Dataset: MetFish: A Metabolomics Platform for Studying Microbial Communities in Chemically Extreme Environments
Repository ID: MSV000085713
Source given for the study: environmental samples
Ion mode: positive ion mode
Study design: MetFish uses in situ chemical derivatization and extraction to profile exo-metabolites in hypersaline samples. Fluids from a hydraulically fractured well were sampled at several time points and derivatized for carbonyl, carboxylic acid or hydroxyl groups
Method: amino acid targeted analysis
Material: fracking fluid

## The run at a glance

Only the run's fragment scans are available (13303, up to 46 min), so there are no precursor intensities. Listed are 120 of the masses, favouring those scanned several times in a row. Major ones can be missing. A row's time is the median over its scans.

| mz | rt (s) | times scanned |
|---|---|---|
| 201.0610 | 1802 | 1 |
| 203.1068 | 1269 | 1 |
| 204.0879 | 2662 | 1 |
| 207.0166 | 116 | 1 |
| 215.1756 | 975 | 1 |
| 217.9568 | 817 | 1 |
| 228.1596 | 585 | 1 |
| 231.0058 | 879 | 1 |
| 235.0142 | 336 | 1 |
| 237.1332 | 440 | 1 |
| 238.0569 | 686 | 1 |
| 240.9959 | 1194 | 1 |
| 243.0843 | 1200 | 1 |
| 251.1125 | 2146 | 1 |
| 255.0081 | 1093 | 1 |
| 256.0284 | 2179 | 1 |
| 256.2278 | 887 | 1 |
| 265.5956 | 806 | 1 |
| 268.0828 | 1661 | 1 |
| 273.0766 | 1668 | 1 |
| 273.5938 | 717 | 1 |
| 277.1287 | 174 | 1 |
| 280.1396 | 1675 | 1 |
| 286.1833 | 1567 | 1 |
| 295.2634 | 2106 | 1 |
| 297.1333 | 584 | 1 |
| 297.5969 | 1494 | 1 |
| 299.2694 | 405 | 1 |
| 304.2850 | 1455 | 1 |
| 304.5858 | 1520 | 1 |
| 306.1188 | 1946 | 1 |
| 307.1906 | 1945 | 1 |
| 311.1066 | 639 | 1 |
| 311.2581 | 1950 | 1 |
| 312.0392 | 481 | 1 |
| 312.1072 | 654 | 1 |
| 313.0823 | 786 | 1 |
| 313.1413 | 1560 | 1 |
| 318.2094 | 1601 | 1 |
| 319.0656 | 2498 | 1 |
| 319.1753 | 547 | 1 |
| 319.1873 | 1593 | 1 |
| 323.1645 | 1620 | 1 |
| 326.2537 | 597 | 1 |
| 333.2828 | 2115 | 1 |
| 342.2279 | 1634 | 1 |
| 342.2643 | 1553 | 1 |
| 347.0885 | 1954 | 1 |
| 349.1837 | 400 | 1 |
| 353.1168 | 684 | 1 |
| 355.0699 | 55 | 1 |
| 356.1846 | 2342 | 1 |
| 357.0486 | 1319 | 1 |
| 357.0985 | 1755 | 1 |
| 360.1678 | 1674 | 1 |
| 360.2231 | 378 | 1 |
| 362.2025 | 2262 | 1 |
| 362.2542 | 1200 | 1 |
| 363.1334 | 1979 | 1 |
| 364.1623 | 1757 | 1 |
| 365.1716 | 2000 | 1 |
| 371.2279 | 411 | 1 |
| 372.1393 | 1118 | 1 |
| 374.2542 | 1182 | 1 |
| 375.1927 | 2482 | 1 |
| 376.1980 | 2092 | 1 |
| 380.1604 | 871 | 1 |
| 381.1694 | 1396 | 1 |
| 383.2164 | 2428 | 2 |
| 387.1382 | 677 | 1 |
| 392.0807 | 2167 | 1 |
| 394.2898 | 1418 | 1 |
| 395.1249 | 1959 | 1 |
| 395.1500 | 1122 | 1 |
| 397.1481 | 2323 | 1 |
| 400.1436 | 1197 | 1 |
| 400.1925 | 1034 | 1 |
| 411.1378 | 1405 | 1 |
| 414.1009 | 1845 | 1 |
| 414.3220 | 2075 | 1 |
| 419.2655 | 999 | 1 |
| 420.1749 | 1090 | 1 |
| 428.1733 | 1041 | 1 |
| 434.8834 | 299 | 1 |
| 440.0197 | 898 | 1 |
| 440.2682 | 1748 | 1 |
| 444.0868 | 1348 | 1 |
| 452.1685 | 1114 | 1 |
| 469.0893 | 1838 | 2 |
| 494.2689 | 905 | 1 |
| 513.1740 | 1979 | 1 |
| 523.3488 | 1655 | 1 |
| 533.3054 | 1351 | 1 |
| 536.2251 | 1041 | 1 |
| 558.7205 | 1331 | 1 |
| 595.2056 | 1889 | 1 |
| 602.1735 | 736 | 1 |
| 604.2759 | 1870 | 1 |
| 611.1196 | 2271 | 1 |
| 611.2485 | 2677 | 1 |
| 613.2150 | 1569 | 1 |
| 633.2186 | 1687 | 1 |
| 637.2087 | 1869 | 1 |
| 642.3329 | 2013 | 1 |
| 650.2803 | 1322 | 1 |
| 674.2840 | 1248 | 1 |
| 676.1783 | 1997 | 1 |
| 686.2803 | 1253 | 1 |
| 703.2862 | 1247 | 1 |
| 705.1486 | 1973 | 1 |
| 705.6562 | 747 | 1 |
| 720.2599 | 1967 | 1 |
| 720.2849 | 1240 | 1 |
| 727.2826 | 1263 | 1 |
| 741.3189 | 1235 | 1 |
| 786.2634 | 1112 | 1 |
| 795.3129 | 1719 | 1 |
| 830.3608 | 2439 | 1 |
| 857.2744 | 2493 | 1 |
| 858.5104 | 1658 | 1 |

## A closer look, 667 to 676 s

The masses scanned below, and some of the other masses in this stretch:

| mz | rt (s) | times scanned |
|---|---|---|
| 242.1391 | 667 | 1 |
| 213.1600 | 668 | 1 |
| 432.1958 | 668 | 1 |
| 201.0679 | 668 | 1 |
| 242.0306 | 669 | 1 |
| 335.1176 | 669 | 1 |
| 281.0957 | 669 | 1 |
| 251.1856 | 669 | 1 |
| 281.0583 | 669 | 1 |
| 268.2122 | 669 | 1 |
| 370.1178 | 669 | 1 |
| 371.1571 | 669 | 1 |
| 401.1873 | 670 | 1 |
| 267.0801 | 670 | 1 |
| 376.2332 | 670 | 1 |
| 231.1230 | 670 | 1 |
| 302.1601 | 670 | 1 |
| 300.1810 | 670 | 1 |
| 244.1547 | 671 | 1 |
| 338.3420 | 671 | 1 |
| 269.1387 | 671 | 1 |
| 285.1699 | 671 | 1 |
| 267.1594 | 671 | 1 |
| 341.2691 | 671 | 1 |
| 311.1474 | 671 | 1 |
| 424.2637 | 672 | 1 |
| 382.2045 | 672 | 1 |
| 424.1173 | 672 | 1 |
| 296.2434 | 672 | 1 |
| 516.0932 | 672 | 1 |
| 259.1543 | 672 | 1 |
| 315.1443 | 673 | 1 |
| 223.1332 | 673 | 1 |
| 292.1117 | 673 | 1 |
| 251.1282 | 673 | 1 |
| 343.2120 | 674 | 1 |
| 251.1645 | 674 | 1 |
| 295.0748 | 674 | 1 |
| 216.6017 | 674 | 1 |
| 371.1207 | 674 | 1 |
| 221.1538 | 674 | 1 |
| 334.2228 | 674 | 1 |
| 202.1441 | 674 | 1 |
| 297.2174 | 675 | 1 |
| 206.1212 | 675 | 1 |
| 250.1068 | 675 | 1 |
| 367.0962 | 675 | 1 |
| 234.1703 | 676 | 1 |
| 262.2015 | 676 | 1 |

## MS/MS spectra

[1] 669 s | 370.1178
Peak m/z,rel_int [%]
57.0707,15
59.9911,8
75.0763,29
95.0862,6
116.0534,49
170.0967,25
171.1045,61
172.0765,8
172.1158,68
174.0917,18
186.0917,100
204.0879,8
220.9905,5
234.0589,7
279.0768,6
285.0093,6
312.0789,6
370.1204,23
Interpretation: Low-mass fragments fit 95.0862 C7H11+, 57.0707 C4H9+. No formula scored well. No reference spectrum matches.

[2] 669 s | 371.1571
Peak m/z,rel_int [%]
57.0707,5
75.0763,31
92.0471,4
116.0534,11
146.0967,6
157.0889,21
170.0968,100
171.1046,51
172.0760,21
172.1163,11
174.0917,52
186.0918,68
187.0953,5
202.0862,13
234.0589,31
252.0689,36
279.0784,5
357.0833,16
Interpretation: Low-mass fragments fit 146.0967 C10H12N+. No formula scored well. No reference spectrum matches.

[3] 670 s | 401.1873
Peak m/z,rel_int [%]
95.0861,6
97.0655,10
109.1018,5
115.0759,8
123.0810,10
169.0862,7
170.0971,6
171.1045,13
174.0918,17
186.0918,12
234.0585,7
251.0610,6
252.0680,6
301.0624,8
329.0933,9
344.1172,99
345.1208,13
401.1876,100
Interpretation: Low-mass fragments fit 123.0810 C8H11O+, 115.0759 C6H11O2+, 109.1018 C8H13+, 97.0655 C6H9O+, 95.0861 C7H11+. Ranked ion formulas (unconfirmed): C25H25N2O3+, score 0.16. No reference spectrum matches.

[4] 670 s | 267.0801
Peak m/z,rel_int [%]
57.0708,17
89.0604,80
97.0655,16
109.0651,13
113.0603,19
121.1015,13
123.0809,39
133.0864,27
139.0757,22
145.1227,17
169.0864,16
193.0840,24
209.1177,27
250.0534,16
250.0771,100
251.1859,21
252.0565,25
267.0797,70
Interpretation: Mass differences fit NH3 to 250.0534. Low-mass fragments fit 123.0809 C8H11O+, 121.1015 C9H13+, 113.0603 C6H9O2+, 109.0651 C7H9O+, 97.0655 C6H9O+, 89.0604 C4H9O2+, 57.0708 C4H9+. No formula scored well. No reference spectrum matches.

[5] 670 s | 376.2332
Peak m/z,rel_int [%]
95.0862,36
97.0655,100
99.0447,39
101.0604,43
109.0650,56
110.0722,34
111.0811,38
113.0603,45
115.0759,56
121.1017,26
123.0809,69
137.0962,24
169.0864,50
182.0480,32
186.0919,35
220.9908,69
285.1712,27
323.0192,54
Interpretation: Ion formula probably C18H34NO7+. Estimated probability 0.66.
Peak formulas, by exact mass: 95.0862 = C7H11+ | 97.0655 = C6H9O+ | 99.0447 = C5H7O2+ | 101.0604 = C5H9O2+ | 109.0650 = C7H9O+ | 111.0811 = C7H11O+ | 113.0603 = C6H9O2+ | 115.0759 = C6H11O2+ | 121.1017 = C9H13+ | 123.0809 = C8H11O+ | 137.0962 = C9H13O+ | 169.0864 = C9H13O3+ | 186.0919 = C12H12NO+ | 285.1712 = C15H25O5+

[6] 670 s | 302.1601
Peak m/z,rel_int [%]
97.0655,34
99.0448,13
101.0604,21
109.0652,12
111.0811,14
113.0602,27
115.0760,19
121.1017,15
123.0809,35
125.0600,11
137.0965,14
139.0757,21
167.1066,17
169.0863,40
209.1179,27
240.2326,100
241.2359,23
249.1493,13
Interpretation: C14H24NO6+; most likely C14H20O6 as [M+NH4]+. No structure assigned. Estimated probability 0.81.
Peak formulas, by exact mass: 97.0655 = C6H9O+ | 99.0448 = C5H7O2+ | 101.0604 = C5H9O2+ | 109.0652 = C7H9O+ | 111.0811 = C7H11O+ | 113.0602 = C6H9O2+ | 115.0760 = C6H11O2+ | 121.1017 = C9H13+ | 123.0809 = C8H11O+ | 125.0600 = C7H9O2+ | 137.0965 = C9H13O+ | 139.0757 = C8H11O2+ | 167.1066 = C10H15O2+ | 169.0863 = C9H13O3+ | 209.1179 = C12H17O3+

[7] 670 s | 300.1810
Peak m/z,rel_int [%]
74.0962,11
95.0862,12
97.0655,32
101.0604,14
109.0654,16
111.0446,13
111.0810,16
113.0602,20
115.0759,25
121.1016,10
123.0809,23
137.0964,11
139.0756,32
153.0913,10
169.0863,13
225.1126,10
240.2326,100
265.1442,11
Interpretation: C15H26NO5+; most likely C15H22O5 as [M+NH4]+. No structure assigned. Estimated probability 0.95.
Peak formulas, by exact mass: 95.0862 = C7H11+ | 97.0655 = C6H9O+ | 101.0604 = C5H9O2+ | 109.0654 = C7H9O+ | 111.0446 = C6H7O2+ | 111.0810 = C7H11O+ | 113.0602 = C6H9O2+ | 115.0759 = C6H11O2+ | 121.1016 = C9H13+ | 123.0809 = C8H11O+ | 137.0964 = C9H13O+ | 139.0756 = C8H11O2+ | 153.0913 = C9H13O2+ | 169.0863 = C9H13O3+ | 225.1126 = C12H17O4+ | 265.1442 = C15H21O4+

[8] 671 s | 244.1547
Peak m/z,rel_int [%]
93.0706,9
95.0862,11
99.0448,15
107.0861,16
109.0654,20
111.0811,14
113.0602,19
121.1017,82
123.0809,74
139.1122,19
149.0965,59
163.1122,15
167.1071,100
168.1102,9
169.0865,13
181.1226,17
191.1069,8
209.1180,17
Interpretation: The ion is C12H22NO4+. Estimated probability 1.00.
Peak formulas, by exact mass: 93.0706 = C7H9+ | 95.0862 = C7H11+ | 99.0448 = C5H7O2+ | 107.0861 = C8H11+ | 109.0654 = C7H9O+ | 111.0811 = C7H11O+ | 113.0602 = C6H9O2+ | 121.1017 = C9H13+ | 123.0809 = C8H11O+ | 139.1122 = C9H15O+ | 149.0965 = C10H13O+ | 163.1122 = C11H15O+ | 167.1071 = C10H15O2+ | 169.0865 = C9H13O3+ | 181.1226 = C11H17O2+ | 191.1069 = C12H15O2+ | 209.1180 = C12H17O3+

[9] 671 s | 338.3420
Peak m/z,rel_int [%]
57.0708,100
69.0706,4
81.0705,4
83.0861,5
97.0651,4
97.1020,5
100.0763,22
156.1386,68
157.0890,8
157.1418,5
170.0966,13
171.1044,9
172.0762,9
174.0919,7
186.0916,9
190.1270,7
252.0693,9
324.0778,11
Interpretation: C22H44NO+; most likely C22H43NO as [M+H]+. No structure assigned. Estimated probability 0.71.
Peak formulas, by exact mass: 57.0708 = C4H9+ | 69.0706 = C5H9+ | 81.0705 = C6H9+ | 83.0861 = C6H11+ | 97.0651 = C6H9O+ | 97.1020 = C7H13+ | 100.0763 = C5H10NO+ | 156.1386 = C9H18NO+
Candidates for C22H43NO [M+H]+, with the chance of each: N-butyloctadec-9-enamide, CCCCCCCCC=CCCCCCCCC(=O)NCCCC: 0.13 | none of these: 0.87

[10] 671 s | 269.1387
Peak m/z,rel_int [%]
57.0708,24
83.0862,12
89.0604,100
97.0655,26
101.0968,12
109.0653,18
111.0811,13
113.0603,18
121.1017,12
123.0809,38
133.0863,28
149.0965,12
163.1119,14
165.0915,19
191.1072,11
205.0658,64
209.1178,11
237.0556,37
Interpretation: Ion formula probably C14H21O5+. Estimated probability 0.90.
Peak formulas, by exact mass: 57.0708 = C4H9+ | 83.0862 = C6H11+ | 89.0604 = C4H9O2+ | 97.0655 = C6H9O+ | 101.0968 = C6H13O+ | 109.0653 = C7H9O+ | 111.0811 = C7H11O+ | 113.0603 = C6H9O2+ | 121.1017 = C9H13+ | 123.0809 = C8H11O+ | 133.0863 = C6H13O3+ | 149.0965 = C10H13O+ | 163.1119 = C11H15O+ | 165.0915 = C10H13O2+ | 191.1072 = C12H15O2+ | 209.1178 = C12H17O3+

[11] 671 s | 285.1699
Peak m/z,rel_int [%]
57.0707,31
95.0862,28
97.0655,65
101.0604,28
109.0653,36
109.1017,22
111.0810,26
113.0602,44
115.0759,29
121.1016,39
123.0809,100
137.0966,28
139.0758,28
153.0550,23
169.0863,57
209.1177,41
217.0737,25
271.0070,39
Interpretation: C15H25O5+; most likely C15H24O5 as [M+H]+. No structure assigned. Estimated probability 0.72.
Peak formulas, by exact mass: 57.0707 = C4H9+ | 95.0862 = C7H11+ | 97.0655 = C6H9O+ | 101.0604 = C5H9O2+ | 109.0653 = C7H9O+ | 109.1017 = C8H13+ | 111.0810 = C7H11O+ | 113.0602 = C6H9O2+ | 115.0759 = C6H11O2+ | 121.1016 = C9H13+ | 123.0809 = C8H11O+ | 137.0966 = C9H13O+ | 139.0758 = C8H11O2+ | 153.0550 = C8H9O3+ | 169.0863 = C9H13O3+ | 209.1177 = C12H17O3+

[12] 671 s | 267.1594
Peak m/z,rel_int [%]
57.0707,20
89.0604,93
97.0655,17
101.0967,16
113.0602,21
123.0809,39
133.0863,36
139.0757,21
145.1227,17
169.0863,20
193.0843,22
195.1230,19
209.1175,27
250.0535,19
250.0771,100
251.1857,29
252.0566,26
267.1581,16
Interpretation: The ion is C15H23O4+. Estimated probability 0.98.
Peak formulas, by exact mass: 57.0707 = C4H9+ | 97.0655 = C6H9O+ | 101.0967 = C6H13O+ | 113.0602 = C6H9O2+ | 123.0809 = C8H11O+ | 139.0757 = C8H11O2+ | 145.1227 = C8H17O2+ | 169.0863 = C9H13O3+ | 209.1175 = C12H17O3+ | 267.1581 = precursor

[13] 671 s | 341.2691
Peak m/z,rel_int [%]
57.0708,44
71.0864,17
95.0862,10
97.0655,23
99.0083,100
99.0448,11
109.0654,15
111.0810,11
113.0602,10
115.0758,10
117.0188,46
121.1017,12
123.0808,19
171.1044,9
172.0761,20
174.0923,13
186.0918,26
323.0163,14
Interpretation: C20H37O4+; most likely C20H36O4 as [M+H]+. No structure assigned. Estimated probability 0.99. Likely class: Fatty Acyls.
Peak formulas, by exact mass: 57.0708 = C4H9+ | 71.0864 = C5H11+ | 95.0862 = C7H11+ | 97.0655 = C6H9O+ | 99.0083 = C4H3O3+ | 99.0448 = C5H7O2+ | 109.0654 = C7H9O+ | 111.0810 = C7H11O+ | 113.0602 = C6H9O2+ | 115.0758 = C6H11O2+ | 117.0188 = C4H5O4+ | 121.1017 = C9H13+ | 123.0808 = C8H11O+

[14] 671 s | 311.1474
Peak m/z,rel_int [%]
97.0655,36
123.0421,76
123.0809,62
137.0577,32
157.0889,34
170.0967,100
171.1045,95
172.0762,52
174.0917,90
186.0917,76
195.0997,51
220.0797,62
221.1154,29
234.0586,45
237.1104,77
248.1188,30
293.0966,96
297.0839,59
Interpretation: Ion formula probably C14H24NaO6+. This spectrum alone may not be enough to confirm it. Some main peaks are unassigned, so the spectrum may be mixed.

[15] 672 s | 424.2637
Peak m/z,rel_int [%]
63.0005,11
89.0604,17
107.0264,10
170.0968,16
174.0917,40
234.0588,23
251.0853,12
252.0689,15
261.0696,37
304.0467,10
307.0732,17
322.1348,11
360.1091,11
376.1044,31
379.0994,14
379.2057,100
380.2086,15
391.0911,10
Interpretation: Low-mass fragments fit 89.0604 C4H9O2+. No formula scored well. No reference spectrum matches.

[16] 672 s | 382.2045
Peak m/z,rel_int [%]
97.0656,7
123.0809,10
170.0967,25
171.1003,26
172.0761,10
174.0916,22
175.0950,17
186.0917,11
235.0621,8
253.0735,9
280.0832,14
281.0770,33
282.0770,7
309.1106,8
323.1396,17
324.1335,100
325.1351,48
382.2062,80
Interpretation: Low-mass fragments fit 123.0809 C8H11O+, 97.0656 C6H9O+. No formula scored well. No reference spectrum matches.

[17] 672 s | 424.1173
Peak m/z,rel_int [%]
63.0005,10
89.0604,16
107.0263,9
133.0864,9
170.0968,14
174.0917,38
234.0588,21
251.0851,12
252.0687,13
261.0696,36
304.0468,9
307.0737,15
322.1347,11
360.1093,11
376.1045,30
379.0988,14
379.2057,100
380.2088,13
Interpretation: Low-mass fragments fit 133.0864 C6H13O3+, 89.0604 C4H9O2+. No formula scored well. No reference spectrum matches.

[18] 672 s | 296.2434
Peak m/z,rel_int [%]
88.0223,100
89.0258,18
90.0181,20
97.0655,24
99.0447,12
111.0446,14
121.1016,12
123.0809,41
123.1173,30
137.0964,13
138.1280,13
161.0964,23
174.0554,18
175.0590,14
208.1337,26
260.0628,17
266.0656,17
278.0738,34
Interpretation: The ion is C14H34NO5+. This scan alone may not settle the call.

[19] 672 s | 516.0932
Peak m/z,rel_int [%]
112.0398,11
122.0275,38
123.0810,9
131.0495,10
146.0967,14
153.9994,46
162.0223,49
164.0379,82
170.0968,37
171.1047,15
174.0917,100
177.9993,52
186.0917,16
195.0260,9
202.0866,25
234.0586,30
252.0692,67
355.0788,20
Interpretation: Low-mass fragments fit 146.0967 C10H12N+, 123.0810 C8H11O+, 112.0398 C5H6NO2+. No formula scored well. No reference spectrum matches.

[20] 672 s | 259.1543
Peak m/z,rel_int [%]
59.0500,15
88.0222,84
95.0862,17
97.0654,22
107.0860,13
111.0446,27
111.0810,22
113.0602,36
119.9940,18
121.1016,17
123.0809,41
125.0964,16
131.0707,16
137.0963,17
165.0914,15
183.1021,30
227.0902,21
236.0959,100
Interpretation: The ion is C13H23O5+. This ion alone may not settle the call. Estimated probability 0.91.
Peak formulas, by exact mass: 59.0500 = C3H7O+ | 95.0862 = C7H11+ | 97.0654 = C6H9O+ | 107.0860 = C8H11+ | 111.0446 = C6H7O2+ | 111.0810 = C7H11O+ | 113.0602 = C6H9O2+ | 121.1016 = C9H13+ | 123.0809 = C8H11O+ | 125.0964 = C8H13O+ | 131.0707 = C6H11O3+ | 137.0963 = C9H13O+ | 165.0914 = C10H13O2+ | 183.1021 = C10H15O3+

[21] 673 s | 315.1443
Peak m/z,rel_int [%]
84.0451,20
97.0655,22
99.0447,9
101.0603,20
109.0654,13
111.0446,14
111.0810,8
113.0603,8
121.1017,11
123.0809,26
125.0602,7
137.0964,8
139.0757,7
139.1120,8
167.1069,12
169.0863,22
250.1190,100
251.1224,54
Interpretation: Mass differences fit C6H10O4 to 169.0863. Low-mass fragments fit 125.0602 C7H9O2+, 123.0809 C8H11O+, 121.1017 C9H13+, 113.0603 C6H9O2+, 111.0810 C7H11O+, 111.0446 C6H7O2+, 109.0654 C7H9O+, 101.0603 C5H9O2+, 99.0447 C5H7O2+, 97.0655 C6H9O+, 84.0451 C4H6NO+. No formula scored well. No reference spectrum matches.

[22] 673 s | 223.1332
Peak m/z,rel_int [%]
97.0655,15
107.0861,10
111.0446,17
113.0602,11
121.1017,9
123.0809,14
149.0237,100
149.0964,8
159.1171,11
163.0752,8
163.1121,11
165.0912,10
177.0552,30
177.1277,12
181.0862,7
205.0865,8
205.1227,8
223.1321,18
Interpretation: C13H19O3+; most likely C13H18O3 as [M+H]+. No structure assigned. Some main peaks are unassigned, so the spectrum may be mixed.

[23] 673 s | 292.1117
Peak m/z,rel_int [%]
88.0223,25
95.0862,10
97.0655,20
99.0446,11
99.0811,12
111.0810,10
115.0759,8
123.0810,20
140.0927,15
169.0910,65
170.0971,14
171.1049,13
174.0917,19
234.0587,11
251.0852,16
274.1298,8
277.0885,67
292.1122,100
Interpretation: [M+H]+ of C14H17N3O2S; best candidate, uncertain: CC=NNS(=O)(=O)c1cccc2c(N(C)C)cccc12. Estimated probability 0.51. Likely class: Naphthalenes. This scan alone may not settle the call.
Peak formulas, by exact mass: 88.0223 = C3H6NS+ | 95.0862 = C7H11+ | 97.0655 = C6H9O+ | 99.0446 = C5H7O2+ | 99.0811 = C6H11O+ | 111.0810 = C7H11O+ | 115.0759 = C6H11O2+ | 123.0810 = C8H11O+ | 234.0587 = C12H12NO2S+ | 251.0852 = C12H15N2O2S+ | 277.0885 = C13H15N3O2S+• | 292.1122 = precursor
Candidates for C14H17N3O2S [M+H]+, with the chance of each: CC=NNS(=O)(=O)c1cccc2c(N(C)C)cccc12: 0.51 | none of these: 0.49

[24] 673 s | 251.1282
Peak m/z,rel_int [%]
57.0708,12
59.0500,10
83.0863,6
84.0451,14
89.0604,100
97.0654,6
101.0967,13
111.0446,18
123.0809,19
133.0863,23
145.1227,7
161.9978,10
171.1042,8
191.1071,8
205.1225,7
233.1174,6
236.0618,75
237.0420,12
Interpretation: The ion is C14H19O4+. Estimated probability 0.98.
Peak formulas, by exact mass: 57.0708 = C4H9+ | 59.0500 = C3H7O+ | 83.0863 = C6H11+ | 97.0654 = C6H9O+ | 101.0967 = C6H13O+ | 111.0446 = C6H7O2+ | 123.0809 = C8H11O+ | 191.1071 = C12H15O2+ | 205.1225 = C13H17O2+ | 233.1174 = C14H17O3+

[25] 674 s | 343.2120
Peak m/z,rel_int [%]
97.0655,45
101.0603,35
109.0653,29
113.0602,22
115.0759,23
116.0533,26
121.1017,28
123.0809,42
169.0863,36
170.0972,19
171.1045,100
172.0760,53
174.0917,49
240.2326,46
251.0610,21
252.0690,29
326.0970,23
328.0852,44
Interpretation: Low-mass fragments fit 123.0809 C8H11O+, 121.1017 C9H13+, 115.0759 C6H11O2+, 113.0602 C6H9O2+, 109.0653 C7H9O+, 101.0603 C5H9O2+, 97.0655 C6H9O+. No formula scored well. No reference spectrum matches.

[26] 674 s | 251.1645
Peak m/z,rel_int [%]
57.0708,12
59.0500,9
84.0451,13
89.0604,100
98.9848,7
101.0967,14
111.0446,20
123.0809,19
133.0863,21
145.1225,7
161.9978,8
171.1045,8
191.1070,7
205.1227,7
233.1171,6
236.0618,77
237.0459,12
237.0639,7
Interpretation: C15H23O3+; most likely C15H22O3 as [M+H]+. No structure assigned. Estimated probability 0.74.
Peak formulas, by exact mass: 57.0708 = C4H9+ | 59.0500 = C3H7O+ | 101.0967 = C6H13O+ | 111.0446 = C6H7O2+ | 123.0809 = C8H11O+ | 145.1225 = C8H17O2+ | 191.1070 = C12H15O2+ | 205.1227 = C13H17O2+

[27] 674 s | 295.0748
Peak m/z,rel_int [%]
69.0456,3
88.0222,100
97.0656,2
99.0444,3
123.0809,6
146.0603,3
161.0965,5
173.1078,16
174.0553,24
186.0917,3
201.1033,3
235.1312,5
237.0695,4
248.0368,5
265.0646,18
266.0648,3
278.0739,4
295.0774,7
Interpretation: Ion formula probably C13H15N2O4S+. Estimated probability 0.57.
Peak formulas, by exact mass: 88.0222 = C3H6NS+ | 123.0809 = C8H11O+ | 161.0965 = C11H13O+ | 173.1078 = C11H13N2+ | 174.0553 = C10H8NO2+ | 237.0695 = C11H13N2O2S+ | 265.0646 = C12H13N2O3S+ | 295.0774 = precursor

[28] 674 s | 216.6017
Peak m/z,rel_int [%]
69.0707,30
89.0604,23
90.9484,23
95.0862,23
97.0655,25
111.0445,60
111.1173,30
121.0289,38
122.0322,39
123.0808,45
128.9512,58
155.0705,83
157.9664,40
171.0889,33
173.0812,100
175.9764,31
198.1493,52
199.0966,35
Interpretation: No formula scored well. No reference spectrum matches.

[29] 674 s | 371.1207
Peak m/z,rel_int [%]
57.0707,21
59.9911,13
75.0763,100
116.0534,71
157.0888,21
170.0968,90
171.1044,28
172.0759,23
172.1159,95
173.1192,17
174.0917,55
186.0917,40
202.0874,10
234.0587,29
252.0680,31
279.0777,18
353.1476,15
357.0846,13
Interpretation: Low-mass fragments fit 57.0707 C4H9+. No formula scored well. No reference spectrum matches.

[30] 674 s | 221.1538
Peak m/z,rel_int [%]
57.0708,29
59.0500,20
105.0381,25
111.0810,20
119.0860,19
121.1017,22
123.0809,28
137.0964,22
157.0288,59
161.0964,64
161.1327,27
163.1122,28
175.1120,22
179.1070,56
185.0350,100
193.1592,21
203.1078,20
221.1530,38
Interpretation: The ion is C14H21O2+. Estimated probability 1.00.
Peak formulas, by exact mass: 57.0708 = C4H9+ | 59.0500 = C3H7O+ | 111.0810 = C7H11O+ | 119.0860 = C9H11+ | 121.1017 = C9H13+ | 123.0809 = C8H11O+ | 137.0964 = C9H13O+ | 161.0964 = C11H13O+ | 161.1327 = C12H17+ | 163.1122 = C11H15O+ | 175.1120 = C12H15O+ | 179.1070 = C11H15O2+ | 193.1592 = C13H21O+ | 221.1530 = precursor

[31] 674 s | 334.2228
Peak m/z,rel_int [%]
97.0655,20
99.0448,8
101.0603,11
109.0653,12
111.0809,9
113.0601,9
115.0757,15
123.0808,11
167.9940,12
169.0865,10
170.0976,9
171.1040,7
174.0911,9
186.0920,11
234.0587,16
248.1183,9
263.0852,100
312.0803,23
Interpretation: Ion formula probably C16H32NO6+. This spectrum alone may not be enough to confirm it. Some main peaks are unassigned, so the spectrum may be mixed.

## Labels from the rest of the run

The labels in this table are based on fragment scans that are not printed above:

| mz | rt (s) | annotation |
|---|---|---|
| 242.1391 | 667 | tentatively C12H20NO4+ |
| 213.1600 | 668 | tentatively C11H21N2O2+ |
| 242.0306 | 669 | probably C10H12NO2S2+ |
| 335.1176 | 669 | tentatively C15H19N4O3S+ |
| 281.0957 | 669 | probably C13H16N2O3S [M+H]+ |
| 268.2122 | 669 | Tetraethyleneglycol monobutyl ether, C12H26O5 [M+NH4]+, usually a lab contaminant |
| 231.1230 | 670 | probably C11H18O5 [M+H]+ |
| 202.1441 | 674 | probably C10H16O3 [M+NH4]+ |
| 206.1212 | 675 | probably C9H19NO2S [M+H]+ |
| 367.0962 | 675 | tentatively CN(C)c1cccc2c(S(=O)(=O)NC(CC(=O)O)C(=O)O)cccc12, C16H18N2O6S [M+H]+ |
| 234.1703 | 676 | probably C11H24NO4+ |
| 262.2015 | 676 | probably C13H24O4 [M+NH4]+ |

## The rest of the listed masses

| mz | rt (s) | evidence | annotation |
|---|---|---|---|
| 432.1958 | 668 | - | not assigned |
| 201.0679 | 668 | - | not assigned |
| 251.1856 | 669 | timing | probably [M+H]+ of the molecule that gives 268.2122 (Tetraethyleneglycol monobutyl ether), usually a lab contaminant |
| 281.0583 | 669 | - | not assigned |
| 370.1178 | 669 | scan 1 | not assigned |
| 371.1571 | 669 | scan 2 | not assigned |
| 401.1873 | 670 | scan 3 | not assigned |
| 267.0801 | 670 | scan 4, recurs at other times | not assigned (perhaps background, or a peak's tail) |
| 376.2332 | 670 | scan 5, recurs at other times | tentatively C18H34NO7+ (perhaps background, or a peak's tail) |
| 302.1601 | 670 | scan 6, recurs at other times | probably C14H20O6 [M+NH4]+ (perhaps background, or a peak's tail) |
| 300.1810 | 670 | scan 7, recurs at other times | probably C15H22O5 [M+NH4]+ (perhaps background, or a peak's tail) |
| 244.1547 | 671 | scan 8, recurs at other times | C12H22NO4+ (perhaps background, or a peak's tail) |
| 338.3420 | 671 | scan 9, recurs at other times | probably C22H43NO [M+H]+ (perhaps background, or a peak's tail) |
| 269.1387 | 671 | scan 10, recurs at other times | tentatively C14H21O5+ (perhaps background, or a peak's tail) |
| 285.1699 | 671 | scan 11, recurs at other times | probably C15H24O5 [M+H]+ (perhaps background, or a peak's tail) |
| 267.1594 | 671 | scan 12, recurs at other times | C15H23O4+ (perhaps background, or a peak's tail) |
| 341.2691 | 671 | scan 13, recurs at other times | probably C20H36O4 [M+H]+ (perhaps background, or a peak's tail) |
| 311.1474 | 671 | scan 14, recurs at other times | tentatively C14H24NaO6+ (the spectrum may be mixed) (perhaps background, or a peak's tail) |
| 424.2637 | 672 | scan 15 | not assigned |
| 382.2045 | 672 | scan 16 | not assigned |
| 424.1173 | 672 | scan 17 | not assigned |
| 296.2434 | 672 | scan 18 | probably C14H34NO5+ |
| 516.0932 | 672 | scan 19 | not assigned |
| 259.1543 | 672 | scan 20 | probably C13H23O5+ |
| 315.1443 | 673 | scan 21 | not assigned |
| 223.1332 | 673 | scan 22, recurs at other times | probably C13H18O3 [M+H]+ (the spectrum may be mixed) (perhaps background, or a peak's tail) |
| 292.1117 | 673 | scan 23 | tentatively CC=NNS(=O)(=O)c1cccc2c(N(C)C)cccc12, C14H17N3O2S [M+H]+ |
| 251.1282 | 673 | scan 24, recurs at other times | C14H19O4+ (perhaps background, or a peak's tail) |
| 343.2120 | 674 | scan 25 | not assigned |
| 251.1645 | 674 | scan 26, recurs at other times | probably C15H22O3 [M+H]+ (perhaps background, or a peak's tail) |
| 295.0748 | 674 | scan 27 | tentatively C13H15N2O4S+ |
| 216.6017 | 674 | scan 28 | not assigned |
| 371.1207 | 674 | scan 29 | not assigned |
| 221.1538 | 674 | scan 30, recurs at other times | C14H21O2+ (perhaps background, or a peak's tail) |
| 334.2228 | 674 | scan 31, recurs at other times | tentatively C16H32NO6+ (the spectrum may be mixed) (perhaps background, or a peak's tail) |
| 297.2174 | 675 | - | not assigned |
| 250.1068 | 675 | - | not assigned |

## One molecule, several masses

- At 669 s, 2 masses probably come from one molecule, Tetraethyleneglycol monobutyl ether (C12H26O5), usually a lab contaminant: 268.2122 [M+NH4]+ and 251.1856 [M+H]+.